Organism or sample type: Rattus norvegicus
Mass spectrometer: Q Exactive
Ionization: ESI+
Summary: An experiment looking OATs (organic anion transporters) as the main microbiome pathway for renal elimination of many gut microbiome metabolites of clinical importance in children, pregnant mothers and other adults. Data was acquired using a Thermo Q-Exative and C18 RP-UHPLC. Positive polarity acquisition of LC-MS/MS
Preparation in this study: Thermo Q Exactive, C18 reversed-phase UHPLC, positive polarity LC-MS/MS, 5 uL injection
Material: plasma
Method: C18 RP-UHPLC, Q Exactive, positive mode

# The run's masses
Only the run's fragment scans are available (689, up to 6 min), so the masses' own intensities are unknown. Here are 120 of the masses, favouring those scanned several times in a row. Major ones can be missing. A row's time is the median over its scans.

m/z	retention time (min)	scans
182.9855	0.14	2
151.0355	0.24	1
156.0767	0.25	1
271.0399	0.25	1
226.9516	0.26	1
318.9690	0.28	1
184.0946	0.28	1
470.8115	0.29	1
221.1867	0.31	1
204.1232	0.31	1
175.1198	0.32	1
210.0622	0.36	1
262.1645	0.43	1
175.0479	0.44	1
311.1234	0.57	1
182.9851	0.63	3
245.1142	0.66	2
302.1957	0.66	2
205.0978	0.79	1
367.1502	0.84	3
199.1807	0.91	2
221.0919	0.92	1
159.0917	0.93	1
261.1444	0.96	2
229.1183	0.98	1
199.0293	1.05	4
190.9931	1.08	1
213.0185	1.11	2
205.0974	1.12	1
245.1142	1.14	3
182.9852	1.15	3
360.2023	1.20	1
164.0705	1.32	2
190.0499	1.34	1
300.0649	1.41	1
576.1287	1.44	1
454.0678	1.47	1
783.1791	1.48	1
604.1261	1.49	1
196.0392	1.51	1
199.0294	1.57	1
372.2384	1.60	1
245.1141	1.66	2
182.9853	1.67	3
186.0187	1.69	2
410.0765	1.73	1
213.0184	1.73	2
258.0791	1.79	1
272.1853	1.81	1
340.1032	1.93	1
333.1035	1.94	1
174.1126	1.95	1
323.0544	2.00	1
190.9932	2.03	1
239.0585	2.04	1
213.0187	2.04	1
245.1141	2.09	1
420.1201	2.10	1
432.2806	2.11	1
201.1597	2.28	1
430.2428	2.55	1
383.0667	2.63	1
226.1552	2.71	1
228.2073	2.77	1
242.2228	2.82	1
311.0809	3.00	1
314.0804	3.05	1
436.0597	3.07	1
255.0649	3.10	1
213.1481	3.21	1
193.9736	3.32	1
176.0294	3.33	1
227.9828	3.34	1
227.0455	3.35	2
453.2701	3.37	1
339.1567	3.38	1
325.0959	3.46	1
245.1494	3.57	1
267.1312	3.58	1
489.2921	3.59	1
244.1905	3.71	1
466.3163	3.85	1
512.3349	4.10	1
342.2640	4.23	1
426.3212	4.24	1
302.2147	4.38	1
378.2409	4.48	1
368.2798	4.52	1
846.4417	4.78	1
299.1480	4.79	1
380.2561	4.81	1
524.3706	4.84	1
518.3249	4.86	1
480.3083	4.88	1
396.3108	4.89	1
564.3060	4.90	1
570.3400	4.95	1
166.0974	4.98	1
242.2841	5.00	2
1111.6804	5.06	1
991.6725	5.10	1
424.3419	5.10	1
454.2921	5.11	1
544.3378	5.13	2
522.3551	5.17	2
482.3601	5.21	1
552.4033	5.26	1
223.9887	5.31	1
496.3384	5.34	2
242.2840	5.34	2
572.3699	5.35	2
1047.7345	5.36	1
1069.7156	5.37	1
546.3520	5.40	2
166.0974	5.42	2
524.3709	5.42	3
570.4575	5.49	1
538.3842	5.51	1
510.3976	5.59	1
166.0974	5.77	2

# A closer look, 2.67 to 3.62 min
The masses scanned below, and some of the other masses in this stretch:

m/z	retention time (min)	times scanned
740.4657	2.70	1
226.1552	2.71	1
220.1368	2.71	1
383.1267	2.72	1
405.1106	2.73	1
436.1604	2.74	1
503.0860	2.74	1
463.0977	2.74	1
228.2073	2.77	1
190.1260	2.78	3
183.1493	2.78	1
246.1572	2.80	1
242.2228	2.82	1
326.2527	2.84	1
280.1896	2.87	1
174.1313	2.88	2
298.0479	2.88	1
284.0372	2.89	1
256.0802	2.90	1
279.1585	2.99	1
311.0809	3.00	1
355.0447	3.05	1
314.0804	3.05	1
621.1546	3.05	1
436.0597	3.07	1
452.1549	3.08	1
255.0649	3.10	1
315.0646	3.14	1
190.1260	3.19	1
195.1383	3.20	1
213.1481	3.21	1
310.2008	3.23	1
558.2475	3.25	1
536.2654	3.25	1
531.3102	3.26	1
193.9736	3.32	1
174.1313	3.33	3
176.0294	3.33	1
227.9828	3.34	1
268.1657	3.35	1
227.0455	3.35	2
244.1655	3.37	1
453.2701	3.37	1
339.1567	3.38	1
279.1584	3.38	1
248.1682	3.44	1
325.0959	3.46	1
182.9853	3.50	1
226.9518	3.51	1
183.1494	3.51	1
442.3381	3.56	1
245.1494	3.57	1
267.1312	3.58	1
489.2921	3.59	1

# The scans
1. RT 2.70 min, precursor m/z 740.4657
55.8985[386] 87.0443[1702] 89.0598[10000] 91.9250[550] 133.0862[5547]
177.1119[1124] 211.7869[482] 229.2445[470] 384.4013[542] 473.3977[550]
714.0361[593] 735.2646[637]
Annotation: [M+NH4]+ of C32H66O17, probably HO-PEG16-OH, OCCOCCOCCOCCOCCOCCOCCOCCOCCOCCOCCOCCOCCOCCOCCOCCO. (p = 0.82). Likely class: Organooxygen compounds.
Ranked candidates for C32H66O17 [M+NH4]+: HO-PEG16-OH, OCCOCCOCCOCCOCCOCCOCCOCCOCCOCCOCCOCCOCCOCCOCCOCCO (82%) | other (18%)
Peak formulas, by exact mass: m/z 177.1119 C8H17O4+ from *CCOCCOCCOCCO | m/z 133.0862 C6H13O3+ from *CCOCCOCCO | m/z 89.0598 C4H9O2+ from *CCOCCO | m/z 87.0443 C4H7O2+

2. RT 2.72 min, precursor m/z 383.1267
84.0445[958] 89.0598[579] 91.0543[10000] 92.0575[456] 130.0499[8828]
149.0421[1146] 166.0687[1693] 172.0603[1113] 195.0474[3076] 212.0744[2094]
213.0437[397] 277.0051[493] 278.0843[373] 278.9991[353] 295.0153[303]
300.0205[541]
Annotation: Likely formula C17H22N2O6S ([M+H]+, ion C17H23N2O6S+). (p = 0.98). Likely class: Carboxylic acids and derivatives.
Ranked candidates for C17H22N2O6S [M+H]+: CC(=O)NC(CCC(=O)NC(CSCc1ccccc1)C(=O)O)C(=O)O (in silico) (23%) | other (77%)
Peak formulas, by exact mass: m/z 212.0744 C10H14NO2S+ (C7H9NO4 lost) | m/z 195.0474 C10H11O2S+ (C7H12N2O4 lost) | m/z 172.0603 C7H10NO4+ | m/z 166.0687 C9H12NS+ | m/z 149.0421 C9H9S+ | m/z 130.0499 C5H8NO3+ | m/z 91.0543 C7H7+ | m/z 89.0598 C4H9O2+ | m/z 84.0445 C4H6NO+

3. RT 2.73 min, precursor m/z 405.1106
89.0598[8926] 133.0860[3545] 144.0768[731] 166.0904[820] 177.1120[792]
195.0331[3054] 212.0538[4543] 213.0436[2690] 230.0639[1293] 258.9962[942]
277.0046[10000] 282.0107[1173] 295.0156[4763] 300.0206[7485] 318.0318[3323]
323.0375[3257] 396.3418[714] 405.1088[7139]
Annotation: Likely formula C17H22N2O6S ([M+Na]+, ion C17H22N2NaO6S+). (p = 0.88). Likely class: Carboxylic acids and derivatives. This ion alone may not settle the call.
Peak formulas, by exact mass: m/z 405.1088 C17H22N2NaO6S+ precursor | m/z 295.0156 C12H9NO6S+• | m/z 213.0436 C6H13O6S+ (C11H9N2Na lost) | m/z 195.0331 C6H11O5S+ | m/z 177.1120 C8H17O4+ | m/z 166.0904 C6H16NO2S+ | m/z 133.0860 C6H13O3+ | m/z 89.0598 C4H9O2+

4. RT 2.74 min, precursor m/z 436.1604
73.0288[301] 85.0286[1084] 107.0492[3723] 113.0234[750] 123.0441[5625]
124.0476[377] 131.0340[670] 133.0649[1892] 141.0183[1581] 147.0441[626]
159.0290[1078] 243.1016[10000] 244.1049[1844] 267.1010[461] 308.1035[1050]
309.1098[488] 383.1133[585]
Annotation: Likely formula C21H22O9 ([M+NH4]+, ion C21H26NO9+). (p = 0.99). Likely class: Isoflavonoids.
Ranked candidates for C21H22O9 [M+NH4]+: Equol 7-O-glucuronide, O=C(O)C1OC(Oc2ccc3c(c2)OCC(c2ccc(O)cc2)C3)C(O)C(O)C1O (27%) | Equol 4'-O-glucuronide, O=C(O)C1OC(Oc2ccc(C3COc4cc(O)ccc4C3)cc2)C(O)C(O)C1O (9%) | other (64%)
Peak formulas, by exact mass: m/z 383.1133 C21H19O7+ (2 H2O + NH3 lost) | m/z 308.1035 C19H16O4+• | m/z 267.1010 C17H15O3+ (C4H11NO6 lost) | m/z 243.1016 C15H15O3+ (C6H11NO6 lost) | m/z 159.0290 C6H7O5+ | m/z 147.0441 C9H7O2+ | m/z 141.0183 C6H5O4+ | m/z 133.0649 C9H9O+ | m/z 131.0340 C5H7O4+ | m/z 123.0441 C7H7O2+ | m/z 113.0234 C5H5O3+ | m/z 107.0492 C7H7O+ | m/z 85.0286 C4H5O2+

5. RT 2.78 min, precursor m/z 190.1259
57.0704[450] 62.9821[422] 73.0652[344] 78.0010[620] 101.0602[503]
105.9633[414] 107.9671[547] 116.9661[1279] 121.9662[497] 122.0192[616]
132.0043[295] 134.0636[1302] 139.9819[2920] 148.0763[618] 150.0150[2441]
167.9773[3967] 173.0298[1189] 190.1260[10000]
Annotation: Ion formula probably C9H20NOS+. The call may need more than this one scan. Much of the strong signal is not assigned to this ion.

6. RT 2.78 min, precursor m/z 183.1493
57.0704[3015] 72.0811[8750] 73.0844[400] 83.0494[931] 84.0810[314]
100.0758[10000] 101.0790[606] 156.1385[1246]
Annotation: The ion is C10H19N2O+. (p = 1.00).
Peak formulas, by exact mass: m/z 156.1385 C9H18NO+ (HCN lost) | m/z 100.0758 C5H10NO+ (C5H9N lost) | m/z 83.0494 C5H7O+ (C5H12N2 lost) | m/z 72.0811 C4H10N+ (C6H9NO lost) | m/z 57.0704 C4H9+ (C6H10N2O lost)

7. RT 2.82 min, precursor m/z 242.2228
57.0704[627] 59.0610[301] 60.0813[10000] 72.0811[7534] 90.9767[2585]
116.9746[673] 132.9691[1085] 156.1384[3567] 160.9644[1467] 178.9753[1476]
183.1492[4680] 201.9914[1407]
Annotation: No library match. Ranked ion formulas (unconfirmed): C13H28N3O+, score 0.41. Precursor loses C3H9N to 183.1492. Small ions: 156.1384 C9H18NO+, 72.0811 C4H10N+, 60.0813 C3H10N+, 57.0704 C4H9+.

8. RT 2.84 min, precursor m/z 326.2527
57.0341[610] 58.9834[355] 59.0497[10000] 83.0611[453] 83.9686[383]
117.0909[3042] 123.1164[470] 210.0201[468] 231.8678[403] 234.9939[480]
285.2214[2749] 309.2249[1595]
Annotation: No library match. Formula: undetermined. Small ions: 59.0497 C3H7O+, 57.0341 C3H5O+.

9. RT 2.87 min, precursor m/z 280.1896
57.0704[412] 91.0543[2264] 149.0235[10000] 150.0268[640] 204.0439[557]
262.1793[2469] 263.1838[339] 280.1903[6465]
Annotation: Formula C16H25NO3 ([M+H]+), rings plus double bonds: 5. No structure assigned.
Peak formulas, by exact mass: m/z 280.1903 C16H26NO3+ precursor | m/z 262.1793 C16H24NO2+ (H2O lost) | m/z 149.0235 C8H5O3+ | m/z 91.0543 C7H7+ (C9H19NO3 lost) | m/z 57.0704 C4H9+

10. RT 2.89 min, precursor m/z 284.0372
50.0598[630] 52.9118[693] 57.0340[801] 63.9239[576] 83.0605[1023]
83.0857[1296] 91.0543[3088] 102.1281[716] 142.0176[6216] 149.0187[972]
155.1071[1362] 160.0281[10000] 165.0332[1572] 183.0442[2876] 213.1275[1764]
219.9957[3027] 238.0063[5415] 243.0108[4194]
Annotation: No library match. Formula: undetermined. Small ions: 83.0857 C6H11+, 83.0605 C4H7N2+, 57.0340 C3H5O+.

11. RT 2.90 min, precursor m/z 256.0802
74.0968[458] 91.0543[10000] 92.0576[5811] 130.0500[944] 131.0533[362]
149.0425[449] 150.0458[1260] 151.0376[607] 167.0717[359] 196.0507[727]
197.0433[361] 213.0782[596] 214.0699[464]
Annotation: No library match. Formula: undetermined. Small ions: 130.0500 C5H8NO3+, 91.0543 C7H7+. Often a marker: 91.0543 (benzyl or tropylium); isomers are possible.

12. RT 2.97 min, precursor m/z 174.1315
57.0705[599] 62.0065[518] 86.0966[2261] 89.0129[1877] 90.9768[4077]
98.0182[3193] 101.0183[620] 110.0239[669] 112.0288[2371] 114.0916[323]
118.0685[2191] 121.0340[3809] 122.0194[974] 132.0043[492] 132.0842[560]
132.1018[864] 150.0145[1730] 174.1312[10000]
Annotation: Ion formula probably C9H20NS+. The call may need more than this one scan.

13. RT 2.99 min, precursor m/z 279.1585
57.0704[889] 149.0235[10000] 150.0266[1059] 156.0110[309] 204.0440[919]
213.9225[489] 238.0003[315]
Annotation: Tentatively Dibutyl phthalate, CCCCOC(=O)c1ccccc1C(=O)OCCCC or a related isomer (C16H22O4, [M+H]+). (p = 0.64). Likely class: Benzene and substituted derivatives. A better scan would help confirm this.
Peak formulas, by exact mass: m/z 149.0235 C8H5O3+ (C8H18O lost) | m/z 57.0704 C4H9+

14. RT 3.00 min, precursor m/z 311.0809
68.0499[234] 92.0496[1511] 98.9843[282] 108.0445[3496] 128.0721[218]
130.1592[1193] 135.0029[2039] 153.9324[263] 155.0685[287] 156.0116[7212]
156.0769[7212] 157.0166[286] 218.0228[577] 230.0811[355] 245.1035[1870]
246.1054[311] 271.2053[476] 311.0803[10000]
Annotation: Putatively Sulfadimethoxine (C12H14N4O4S, [M+H]+): COc1cc(NS(=O)(=O)c2ccc(N)cc2)nc(OC)n1 The spectrum does not separate it from Sulfadoxine (COc1ncnc(NS(=O)(=O)c2ccc(N)cc2)c1OC). Class: Benzenoids > Benzene and substituted derivatives.
Peak formulas, by exact mass: m/z 311.0803 C12H15N4O4S+ precursor | m/z 245.1035 C12H13N4O2+ (H2O2S lost) | m/z 218.0228 C6H8N3O4S+ (C6H7N lost) | m/z 156.0769 C6H10N3O2+ (C6H5NO2S lost) | m/z 156.0116 C6H6NO2S+ (C6H9N3O2 lost) | m/z 108.0445 C6H6NO+ | m/z 92.0496 C6H6N+

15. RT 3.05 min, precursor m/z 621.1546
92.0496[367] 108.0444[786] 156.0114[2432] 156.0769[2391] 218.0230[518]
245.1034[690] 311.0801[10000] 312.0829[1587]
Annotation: Appears at about the same time as scan 14, and together they fit one molecule, C12H14N4O4S, as [M+H]+ there and [2M+H]+ here. The ion is then C24H29N8O8S2+.
Peak formulas, by exact mass: m/z 156.0769 C6H10N3O2+ | m/z 156.0114 C6H6NO2S+ | m/z 108.0444 C6H6NO+

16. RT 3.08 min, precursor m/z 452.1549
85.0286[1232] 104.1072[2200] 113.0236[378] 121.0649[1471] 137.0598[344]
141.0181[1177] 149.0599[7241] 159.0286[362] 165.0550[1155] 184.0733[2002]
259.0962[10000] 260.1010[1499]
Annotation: The ion is C21H26NO10+. (p = 0.97).
Peak formulas, by exact mass: m/z 259.0962 C15H15O4+ (C6H11NO6 lost) | m/z 165.0550 C9H9O3+ | m/z 149.0599 C9H9O2+ | m/z 141.0181 C6H5O4+ | m/z 121.0649 C8H9O+ | m/z 85.0286 C4H5O2+

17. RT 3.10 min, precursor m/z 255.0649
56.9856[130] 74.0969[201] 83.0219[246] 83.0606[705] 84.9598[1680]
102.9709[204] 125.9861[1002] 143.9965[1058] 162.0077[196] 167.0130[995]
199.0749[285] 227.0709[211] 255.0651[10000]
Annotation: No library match. Formula: undetermined. Precursor loses CO to 227.0709. Small ions: 83.0606 C4H7N2+, 74.0969 C4H12N+.

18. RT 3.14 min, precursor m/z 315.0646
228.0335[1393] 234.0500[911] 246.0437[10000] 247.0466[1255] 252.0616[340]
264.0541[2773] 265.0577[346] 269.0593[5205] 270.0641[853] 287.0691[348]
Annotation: Formula C12H14N2O6S ([M+H]+), rings plus double bonds: 7. No structure assigned.
Peak formulas, by exact mass: m/z 269.0593 C11H13N2O4S+ (CH2O2 lost) | m/z 246.0437 C9H12NO5S+ (C3H3NO lost) | m/z 228.0335 C9H10NO4S+ (C3H5NO2 lost)

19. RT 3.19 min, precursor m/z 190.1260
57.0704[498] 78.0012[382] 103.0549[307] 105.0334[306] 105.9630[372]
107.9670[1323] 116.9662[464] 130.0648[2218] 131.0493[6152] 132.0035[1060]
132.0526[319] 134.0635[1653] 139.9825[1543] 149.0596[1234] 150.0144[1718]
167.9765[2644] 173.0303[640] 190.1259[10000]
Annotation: The ion is C9H20NOS+. A better scan would help confirm this. Much of the strong signal is not assigned to this ion.

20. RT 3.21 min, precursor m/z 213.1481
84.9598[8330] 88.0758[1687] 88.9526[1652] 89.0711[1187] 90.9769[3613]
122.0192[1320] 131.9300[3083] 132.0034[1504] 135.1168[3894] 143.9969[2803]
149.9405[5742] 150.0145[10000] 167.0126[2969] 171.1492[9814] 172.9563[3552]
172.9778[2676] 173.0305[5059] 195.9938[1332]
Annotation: The ion is C12H21O3+. A better scan would help confirm this. Much of the strong signal is not assigned to this ion.

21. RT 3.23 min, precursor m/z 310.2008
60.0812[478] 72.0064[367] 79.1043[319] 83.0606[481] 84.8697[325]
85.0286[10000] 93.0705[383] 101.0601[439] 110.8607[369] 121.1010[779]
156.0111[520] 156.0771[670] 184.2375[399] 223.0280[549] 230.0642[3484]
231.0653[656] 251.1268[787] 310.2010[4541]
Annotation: Lipid: CAR 10:3 (C17H27NO4, [M+H]+).
Peak formulas, by exact mass: m/z 310.2010 C17H28NO4+ precursor | m/z 251.1268 C14H19O4+ (C3H9N lost) | m/z 121.1010 C9H13+ (C8H15NO4 lost) | m/z 101.0601 C5H9O2+ | m/z 85.0286 C4H5O2+ | m/z 60.0812 C3H10N+

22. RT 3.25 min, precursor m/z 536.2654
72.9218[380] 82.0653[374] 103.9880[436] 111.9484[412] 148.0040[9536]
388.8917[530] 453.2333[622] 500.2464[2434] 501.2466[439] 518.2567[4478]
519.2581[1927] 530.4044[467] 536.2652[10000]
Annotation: Likely formula C26H43NO7S ([M+Na]+, ion C26H43NNaO7S+). (p = 0.95). Likely class: Steroids and steroid derivatives.
Ranked candidates for C26H43NO7S [M+Na]+: 7-oxo-taurodeoxycholate, CC(CCC(=O)NCCS(=O)(=O)O)C1CCC2C3C(=O)CC4CC(O)CCC4(C)C3CC(O)C12C (10%) | other (90%)
Peak formulas, by exact mass: m/z 536.2652 C26H43NNaO7S+ precursor | m/z 518.2567 C26H41NNaO6S+ (H2O lost) | m/z 148.0040 C2H7NNaO3S+

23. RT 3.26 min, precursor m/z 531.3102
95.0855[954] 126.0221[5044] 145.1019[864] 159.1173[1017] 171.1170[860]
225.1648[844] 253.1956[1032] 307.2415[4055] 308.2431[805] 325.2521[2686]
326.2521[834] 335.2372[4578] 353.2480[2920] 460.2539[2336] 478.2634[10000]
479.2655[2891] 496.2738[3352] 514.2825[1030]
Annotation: Appears at about the same time as scan 22, and the two masses fit one molecule, C26H43NO7S, as [M+Na]+ there and [M+NH4]+ here. Tentatively CC(C=CC(=O)NCCS(=O)(=O)O)C1CCC2C3C(O)C(O)C4CC(O)CCC4(C)C3CCC12C (C26H43NO7S, [M+NH4]+). (p = 0.58). Likely class: Steroids and steroid derivatives.
Ranked candidates for C26H43NO7S [M+NH4]+: CC(C=CC(=O)NCCS(=O)(=O)O)C1CCC2C3C(O)C(O)C4CC(O)CCC4(C)C3CCC12C (58%) | other (42%)
Peak formulas, by exact mass: m/z 514.2825 C26H44NO7S+ (NH3 lost) | m/z 496.2738 C26H42NO6S+ (H2O + NH3 lost) | m/z 478.2634 C26H40NO5S+ (2 H2O + NH3 lost) | m/z 460.2539 C26H38NO4S+ | m/z 326.2521 C19H36NOS+ | m/z 325.2521 C23H33O+ | m/z 253.1956 C19H25+ | m/z 225.1648 C17H21+ | m/z 171.1170 C13H15+ | m/z 159.1173 C12H15+ | m/z 145.1019 C11H13+ | m/z 126.0221 C2H8NO3S+ | m/z 95.0855 C7H11+

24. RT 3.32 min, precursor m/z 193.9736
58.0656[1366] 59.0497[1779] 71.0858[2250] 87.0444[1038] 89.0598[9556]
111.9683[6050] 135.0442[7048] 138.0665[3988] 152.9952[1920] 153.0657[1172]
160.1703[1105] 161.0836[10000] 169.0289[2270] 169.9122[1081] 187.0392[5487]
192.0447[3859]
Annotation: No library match. Formula: undetermined.

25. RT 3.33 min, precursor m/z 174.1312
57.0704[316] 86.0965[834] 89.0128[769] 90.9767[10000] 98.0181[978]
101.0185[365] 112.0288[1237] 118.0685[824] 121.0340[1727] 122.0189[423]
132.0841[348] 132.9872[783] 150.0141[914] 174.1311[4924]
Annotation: Ion formula probably C9H20NS+. The call may need more than this one scan. Much of the strong signal is not assigned to this ion.

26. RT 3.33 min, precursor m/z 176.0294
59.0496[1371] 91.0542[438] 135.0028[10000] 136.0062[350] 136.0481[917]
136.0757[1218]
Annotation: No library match. Ranked ion formulas (unconfirmed): C7H11ClNS+, score 0.10.

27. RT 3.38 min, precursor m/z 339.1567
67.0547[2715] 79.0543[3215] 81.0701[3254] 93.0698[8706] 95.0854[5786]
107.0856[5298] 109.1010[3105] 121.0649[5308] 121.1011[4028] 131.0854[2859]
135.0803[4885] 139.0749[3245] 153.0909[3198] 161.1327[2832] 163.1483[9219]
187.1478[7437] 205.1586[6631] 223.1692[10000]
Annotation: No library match. Ranked ion formulas (unconfirmed): C19H24NaO4+, score 0.15. Small ions: 163.1483 C12H19+, 161.1327 C12H17+, 131.0854 C10H11+, 121.1011 C9H13+, 121.0649 C8H9O+, 109.1010 C8H13+, 107.0856 C8H11+, 95.0854 C7H11+, 93.0698 C7H9+, 81.0701 C6H9+, 79.0543 C6H7+, 67.0547 C5H7+.

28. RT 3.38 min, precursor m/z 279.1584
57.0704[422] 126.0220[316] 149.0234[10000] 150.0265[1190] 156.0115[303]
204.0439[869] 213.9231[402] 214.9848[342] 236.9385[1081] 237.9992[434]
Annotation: Likely formula C16H22O4 ([M+H]+, ion C16H23O4+). (p = 0.88). Likely class: Benzene and substituted derivatives.
Ranked candidates for C16H22O4 [M+H]+: Dibutyl phthalate, CCCCOC(=O)c1ccccc1C(=O)OCCCC (34%) | Diisobutyl phthalate, CC(C)COC(=O)c1ccccc1C(=O)OCC(C)C (12%) | Octyl hydrogen phthalate, CCCCCCCCOC(=O)c1ccccc1C(=O)O (4%) | other (50%)
Peak formulas, by exact mass: m/z 149.0234 C8H5O3+ (C8H18O lost) | m/z 57.0704 C4H9+

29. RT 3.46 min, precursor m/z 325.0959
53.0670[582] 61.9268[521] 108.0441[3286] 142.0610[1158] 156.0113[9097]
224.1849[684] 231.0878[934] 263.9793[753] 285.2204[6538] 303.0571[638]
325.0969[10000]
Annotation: Likely formula C13H16N4O4S ([M+H]+, ion C13H17N4O4S+). (p = 0.71).
Peak formulas, by exact mass: m/z 325.0969 C13H17N4O4S+ precursor | m/z 231.0878 C11H11N4O2+ (C2H6O2S lost) | m/z 156.0113 C6H6NO2S+ (C7H11N3O2 lost) | m/z 142.0610 C5H8N3O2+ (C8H9NO2S lost) | m/z 108.0441 C6H6NO+

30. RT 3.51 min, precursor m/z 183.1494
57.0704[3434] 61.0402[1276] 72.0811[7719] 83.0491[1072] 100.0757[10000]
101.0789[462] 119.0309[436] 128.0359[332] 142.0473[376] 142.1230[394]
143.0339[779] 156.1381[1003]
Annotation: The ion is C10H19N2O+. (p = 1.00).
Peak formulas, by exact mass: m/z 156.1381 C9H18NO+ (HCN lost) | m/z 100.0757 C5H10NO+ (C5H9N lost) | m/z 83.0491 C5H7O+ (C5H12N2 lost) | m/z 72.0811 C4H10N+ (C6H9NO lost) | m/z 57.0704 C4H9+ (C6H10N2O lost)

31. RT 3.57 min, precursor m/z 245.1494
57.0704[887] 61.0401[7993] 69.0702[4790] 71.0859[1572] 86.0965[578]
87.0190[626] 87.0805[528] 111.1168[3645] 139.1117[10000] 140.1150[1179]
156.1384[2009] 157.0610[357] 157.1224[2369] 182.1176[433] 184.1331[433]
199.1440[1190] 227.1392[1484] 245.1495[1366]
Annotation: The ion is C11H21N2O4+. (p = 1.00). Likely class: Carboxylic acids and derivatives.
Peak formulas, by exact mass: m/z 245.1495 C11H21N2O4+ precursor | m/z 227.1392 C11H19N2O3+ (H2O lost) | m/z 199.1440 C10H19N2O2+ (CH2O2 lost) | m/z 184.1331 C10H18NO2+ (CH3NO2 lost) | m/z 182.1176 C10H16NO2+ (CH5NO2 lost) | m/z 157.1224 C9H17O2+ (C2H4N2O2 lost) | m/z 156.1384 C9H18NO+ (C2H3NO3 lost) | m/z 139.1117 C9H15O+ (C2H6N2O3 lost) | m/z 111.1168 C8H15+ (C3H6N2O4 lost) | m/z 87.0805 C5H11O+ (C6H10N2O3 lost) | m/z 87.0190 C2H3N2O2+ (C9H18O2 lost) | m/z 86.0965 C5H12N+ (C6H9NO4 lost) | m/z 71.0859 C5H11+ (C6H10N2O4 lost) | m/z 69.0702 C5H9+ (C6H12N2O4 lost) | m/z 57.0704 C4H9+ (C7H12N2O4 lost)

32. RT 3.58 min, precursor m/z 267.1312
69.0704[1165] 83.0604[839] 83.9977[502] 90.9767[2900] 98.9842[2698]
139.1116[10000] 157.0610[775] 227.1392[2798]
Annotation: Tentatively 2-(carbamoylcarbamoyl)-2-ethyl-3-methylhexanoic acid, CCCC(C)C(CC)(C(=O)O)C(=O)NC(N)=O (C11H20N2O4, [M+Na]+). (p = 0.61). Likely class: Carboxylic acids and derivatives. This ion alone may not settle the call.
Peak formulas, by exact mass: m/z 227.1392 C11H19N2O3+ (HNaO lost) | m/z 157.0610 C6H9N2O3+ (C5H11NaO lost) | m/z 139.1116 C9H15O+ (C2H5N2NaO3 lost) | m/z 83.0604 C4H7N2+ (C7H13NaO4 lost) | m/z 69.0704 C5H9+ (C6H11N2NaO4 lost)

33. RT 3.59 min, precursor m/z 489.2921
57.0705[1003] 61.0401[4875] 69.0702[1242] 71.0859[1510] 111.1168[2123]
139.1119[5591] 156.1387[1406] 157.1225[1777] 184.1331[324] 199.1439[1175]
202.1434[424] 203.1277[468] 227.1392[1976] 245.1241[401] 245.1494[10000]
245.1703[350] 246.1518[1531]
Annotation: Appears at about the same time as scan 32, and the two masses fit one molecule, C11H20N2O4, as [M+Na]+ there and [2M+H]+ here. The ion is then C22H41N4O8+.
Peak formulas, by exact mass: m/z 245.1494 C11H21N2O4+ | m/z 245.1241 C9H17N4O4+ | m/z 227.1392 C11H19N2O3+ | m/z 203.1277 C10H19O4+ | m/z 202.1434 C10H20NO3+ | m/z 199.1439 C10H19N2O2+ | m/z 157.1225 C9H17O2+ | m/z 156.1387 C9H18NO+ | m/z 139.1119 C9H15O+ | m/z 111.1168 C8H15+ | m/z 71.0859 C5H11+ | m/z 69.0702 C5H9+ | m/z 57.0705 C4H9+

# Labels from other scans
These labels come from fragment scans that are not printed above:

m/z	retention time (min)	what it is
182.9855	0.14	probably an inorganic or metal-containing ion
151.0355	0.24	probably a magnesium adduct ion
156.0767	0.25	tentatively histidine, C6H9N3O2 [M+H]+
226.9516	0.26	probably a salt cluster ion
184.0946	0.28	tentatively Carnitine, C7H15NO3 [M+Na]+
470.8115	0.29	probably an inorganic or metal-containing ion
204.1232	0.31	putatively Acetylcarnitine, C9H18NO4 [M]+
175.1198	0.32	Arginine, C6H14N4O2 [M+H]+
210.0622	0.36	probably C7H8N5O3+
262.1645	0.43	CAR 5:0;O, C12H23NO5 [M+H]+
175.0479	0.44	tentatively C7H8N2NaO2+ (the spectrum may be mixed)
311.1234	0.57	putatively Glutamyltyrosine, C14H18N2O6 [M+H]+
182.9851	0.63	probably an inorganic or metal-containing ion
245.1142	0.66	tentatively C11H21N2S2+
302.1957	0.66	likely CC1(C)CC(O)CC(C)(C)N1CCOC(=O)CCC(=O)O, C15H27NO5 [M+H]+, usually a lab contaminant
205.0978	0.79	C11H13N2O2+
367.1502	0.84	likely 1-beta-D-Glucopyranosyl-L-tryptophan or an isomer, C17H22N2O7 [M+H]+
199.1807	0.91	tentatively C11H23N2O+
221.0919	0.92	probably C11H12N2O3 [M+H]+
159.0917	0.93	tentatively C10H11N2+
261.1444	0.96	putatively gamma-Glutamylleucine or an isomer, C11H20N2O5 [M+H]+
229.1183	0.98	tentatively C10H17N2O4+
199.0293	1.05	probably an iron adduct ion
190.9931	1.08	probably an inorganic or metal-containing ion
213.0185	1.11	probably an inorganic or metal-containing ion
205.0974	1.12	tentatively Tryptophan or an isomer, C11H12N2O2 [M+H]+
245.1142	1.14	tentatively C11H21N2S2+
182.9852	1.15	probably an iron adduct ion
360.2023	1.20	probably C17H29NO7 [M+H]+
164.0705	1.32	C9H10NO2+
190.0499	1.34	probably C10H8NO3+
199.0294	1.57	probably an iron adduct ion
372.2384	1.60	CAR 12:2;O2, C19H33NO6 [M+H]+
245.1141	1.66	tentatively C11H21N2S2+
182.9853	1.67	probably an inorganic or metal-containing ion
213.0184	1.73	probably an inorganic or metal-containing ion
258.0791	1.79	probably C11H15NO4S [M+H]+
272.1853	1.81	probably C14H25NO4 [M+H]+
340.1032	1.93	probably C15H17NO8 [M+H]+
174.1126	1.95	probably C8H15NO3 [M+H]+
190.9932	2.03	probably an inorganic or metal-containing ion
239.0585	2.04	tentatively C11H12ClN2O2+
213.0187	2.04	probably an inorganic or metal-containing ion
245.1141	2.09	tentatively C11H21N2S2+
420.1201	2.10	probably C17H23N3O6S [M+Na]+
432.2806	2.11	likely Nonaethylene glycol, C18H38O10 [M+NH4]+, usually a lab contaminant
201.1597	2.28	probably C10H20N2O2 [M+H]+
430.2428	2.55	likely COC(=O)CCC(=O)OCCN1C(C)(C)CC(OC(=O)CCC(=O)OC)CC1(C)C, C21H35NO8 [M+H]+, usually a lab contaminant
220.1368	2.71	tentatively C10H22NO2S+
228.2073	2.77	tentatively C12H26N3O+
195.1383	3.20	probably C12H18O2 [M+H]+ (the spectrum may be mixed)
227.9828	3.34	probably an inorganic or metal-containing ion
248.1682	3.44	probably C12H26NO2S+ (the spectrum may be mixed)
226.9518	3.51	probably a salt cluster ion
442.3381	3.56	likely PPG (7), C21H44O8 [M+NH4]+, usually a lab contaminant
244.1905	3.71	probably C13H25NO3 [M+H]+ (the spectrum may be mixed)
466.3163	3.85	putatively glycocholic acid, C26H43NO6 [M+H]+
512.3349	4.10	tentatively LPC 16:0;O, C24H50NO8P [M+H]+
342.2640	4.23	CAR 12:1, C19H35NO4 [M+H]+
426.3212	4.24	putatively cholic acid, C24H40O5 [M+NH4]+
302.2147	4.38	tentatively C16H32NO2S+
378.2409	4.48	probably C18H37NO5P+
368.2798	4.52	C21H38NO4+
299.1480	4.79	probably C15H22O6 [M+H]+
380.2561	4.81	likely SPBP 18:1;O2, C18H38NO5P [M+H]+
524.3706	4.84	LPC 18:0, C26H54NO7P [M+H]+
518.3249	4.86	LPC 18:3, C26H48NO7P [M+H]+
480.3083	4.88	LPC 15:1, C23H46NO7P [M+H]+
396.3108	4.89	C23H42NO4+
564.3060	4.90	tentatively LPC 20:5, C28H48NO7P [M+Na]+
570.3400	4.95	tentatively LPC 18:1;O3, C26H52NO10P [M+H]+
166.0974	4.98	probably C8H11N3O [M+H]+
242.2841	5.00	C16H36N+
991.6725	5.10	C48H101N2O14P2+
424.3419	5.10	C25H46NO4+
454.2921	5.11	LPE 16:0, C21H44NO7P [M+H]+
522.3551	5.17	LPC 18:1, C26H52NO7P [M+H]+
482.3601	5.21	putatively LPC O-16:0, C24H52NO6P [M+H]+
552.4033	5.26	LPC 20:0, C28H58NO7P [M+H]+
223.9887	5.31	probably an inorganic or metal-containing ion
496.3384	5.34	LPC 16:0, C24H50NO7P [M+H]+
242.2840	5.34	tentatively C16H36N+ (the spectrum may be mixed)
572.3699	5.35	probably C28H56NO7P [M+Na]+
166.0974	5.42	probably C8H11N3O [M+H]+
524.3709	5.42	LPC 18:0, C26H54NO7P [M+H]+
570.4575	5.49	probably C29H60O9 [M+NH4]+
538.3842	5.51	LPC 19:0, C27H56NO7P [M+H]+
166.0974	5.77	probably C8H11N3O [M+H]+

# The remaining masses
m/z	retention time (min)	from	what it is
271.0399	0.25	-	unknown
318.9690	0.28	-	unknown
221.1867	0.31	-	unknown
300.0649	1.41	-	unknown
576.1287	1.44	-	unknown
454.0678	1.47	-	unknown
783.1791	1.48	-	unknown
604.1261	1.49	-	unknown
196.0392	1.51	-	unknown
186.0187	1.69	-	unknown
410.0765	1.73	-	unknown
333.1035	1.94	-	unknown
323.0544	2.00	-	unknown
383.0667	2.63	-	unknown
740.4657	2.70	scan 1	likely HO-PEG16-OH, C32H66O17 [M+NH4]+, usually a lab contaminant
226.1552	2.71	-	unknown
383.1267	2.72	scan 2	probably C17H22N2O6S [M+H]+
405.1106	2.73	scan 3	probably C17H22N2O6S [M+Na]+
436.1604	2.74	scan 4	probably C21H22O9 [M+NH4]+
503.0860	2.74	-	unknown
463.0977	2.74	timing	probably [M+2Na-H]+ of the molecule that gives 436.1604 (C21H22O9)
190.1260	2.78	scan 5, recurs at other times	tentatively C9H20NOS+ (the spectrum may be mixed) (perhaps background, or a peak's tail)
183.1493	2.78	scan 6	C10H19N2O+
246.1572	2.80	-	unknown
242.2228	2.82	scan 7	unknown
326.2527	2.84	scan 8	unknown
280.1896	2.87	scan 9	probably C16H25NO3 [M+H]+
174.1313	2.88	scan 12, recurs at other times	tentatively C9H20NS+ (perhaps background, or a peak's tail)
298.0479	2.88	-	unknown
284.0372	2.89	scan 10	unknown
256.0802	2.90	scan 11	unknown
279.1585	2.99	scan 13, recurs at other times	tentatively Dibutyl phthalate or an isomer, C16H22O4 [M+H]+, usually a lab contaminant (perhaps background, or a peak's tail)
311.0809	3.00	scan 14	putatively Sulfadimethoxine or an isomer, C12H14N4O4S [M+H]+, often an added standard
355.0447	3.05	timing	probably [M+2Na-H]+ of the molecule that gives 311.0809 (putatively Sulfadimethoxine or an isomer), often an added standard
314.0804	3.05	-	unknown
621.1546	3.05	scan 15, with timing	probably [2M+H]+ of the molecule that gives 311.0809 (putatively Sulfadimethoxine or an isomer), often an added standard
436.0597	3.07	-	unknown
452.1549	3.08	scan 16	C21H26NO10+
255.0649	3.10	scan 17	unknown
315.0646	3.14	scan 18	probably C12H14N2O6S [M+H]+
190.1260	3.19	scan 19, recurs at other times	probably C9H20NOS+ (the spectrum may be mixed) (perhaps background, or a peak's tail)
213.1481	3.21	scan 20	probably C12H21O3+ (the spectrum may be mixed)
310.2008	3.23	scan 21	CAR 10:3, C17H27NO4 [M+H]+
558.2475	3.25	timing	probably [M+2Na-H]+ of the molecule that gives 531.3102 (C26H43NO7S)
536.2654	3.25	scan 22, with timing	probably [M+Na]+ of the molecule that gives 531.3102 (C26H43NO7S)
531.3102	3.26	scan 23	tentatively CC(C=CC(=O)NCCS(=O)(=O)O)C1CCC2C3C(O)C(O)C4CC(O)CCC4(C)C3CCC12C, C26H43NO7S [M+NH4]+
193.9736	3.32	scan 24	unknown
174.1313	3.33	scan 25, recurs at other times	tentatively C9H20NS+ (the spectrum may be mixed) (perhaps background, or a peak's tail)
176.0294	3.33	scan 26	unknown
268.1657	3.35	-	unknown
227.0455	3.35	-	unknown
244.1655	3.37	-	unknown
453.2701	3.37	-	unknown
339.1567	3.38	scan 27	unknown
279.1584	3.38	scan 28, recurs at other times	probably C16H22O4 [M+H]+ (perhaps background, or a peak's tail)
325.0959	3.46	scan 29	probably C13H16N4O4S [M+H]+
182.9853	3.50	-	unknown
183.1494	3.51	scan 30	C10H19N2O+
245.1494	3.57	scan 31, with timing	probably [M+H]+ of the molecule that gives 267.1312 (C11H20N2O4)
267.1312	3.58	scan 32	tentatively 2-(carbamoylcarbamoyl)-2-ethyl-3-methylhexanoic acid, C11H20N2O4 [M+Na]+
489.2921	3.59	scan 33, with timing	probably [2M+H]+ of the molecule that gives 267.1312 (C11H20N2O4)
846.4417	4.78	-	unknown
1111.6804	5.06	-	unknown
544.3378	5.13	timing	probably [M+Na]+ of the molecule that gives 522.3551 (LPC 18:1)
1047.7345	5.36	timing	probably [2M+H]+ of the molecule that gives 524.3709 (LPC 18:0)
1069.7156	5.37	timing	probably [2M+Na]+ of the molecule that gives 524.3709 (LPC 18:0)
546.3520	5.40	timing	probably [M+Na]+ of the molecule that gives 524.3709 (LPC 18:0)
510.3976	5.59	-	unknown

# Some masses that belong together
- At 2.74 min, 2 masses probably come from one molecule, C21H22O9: 436.1604 [M+NH4]+ and 463.0977 [M+2Na-H]+.
- At 3.00 min, 3 masses probably come from one molecule, putatively Sulfadimethoxine or an isomer (C12H14N4O4S), often an added standard: 311.0809 [M+H]+, 355.0447 [M+2Na-H]+ and 621.1546 [2M+H]+.
- At 3.26 min, 3 masses probably come from one molecule, tentatively CC(C=CC(=O)NCCS(=O)(=O)O)C1CCC2C3C(O)C(O)C4CC(O)CCC4(C)C3CCC12C (C26H43NO7S): 531.3102 [M+NH4]+, 536.2654 [M+Na]+ and 558.2475 [M+2Na-H]+.
- At 3.58 min, 3 masses probably come from one molecule, tentatively 2-(carbamoylcarbamoyl)-2-ethyl-3-methylhexanoic acid (C11H20N2O4): 267.1312 [M+Na]+, 245.1494 [M+H]+ and 489.2921 [2M+H]+.
- At 5.17 min, 2 masses probably come from one molecule, LPC 18:1 (C26H52NO7P): 522.3551 [M+H]+ and 544.3378 [M+Na]+.
- At 5.42 min, 4 masses probably come from one molecule, LPC 18:0 (C26H54NO7P): 524.3709 [M+H]+, 546.3520 [M+Na]+, 1047.7345 [2M+H]+ and 1069.7156 [2M+Na]+.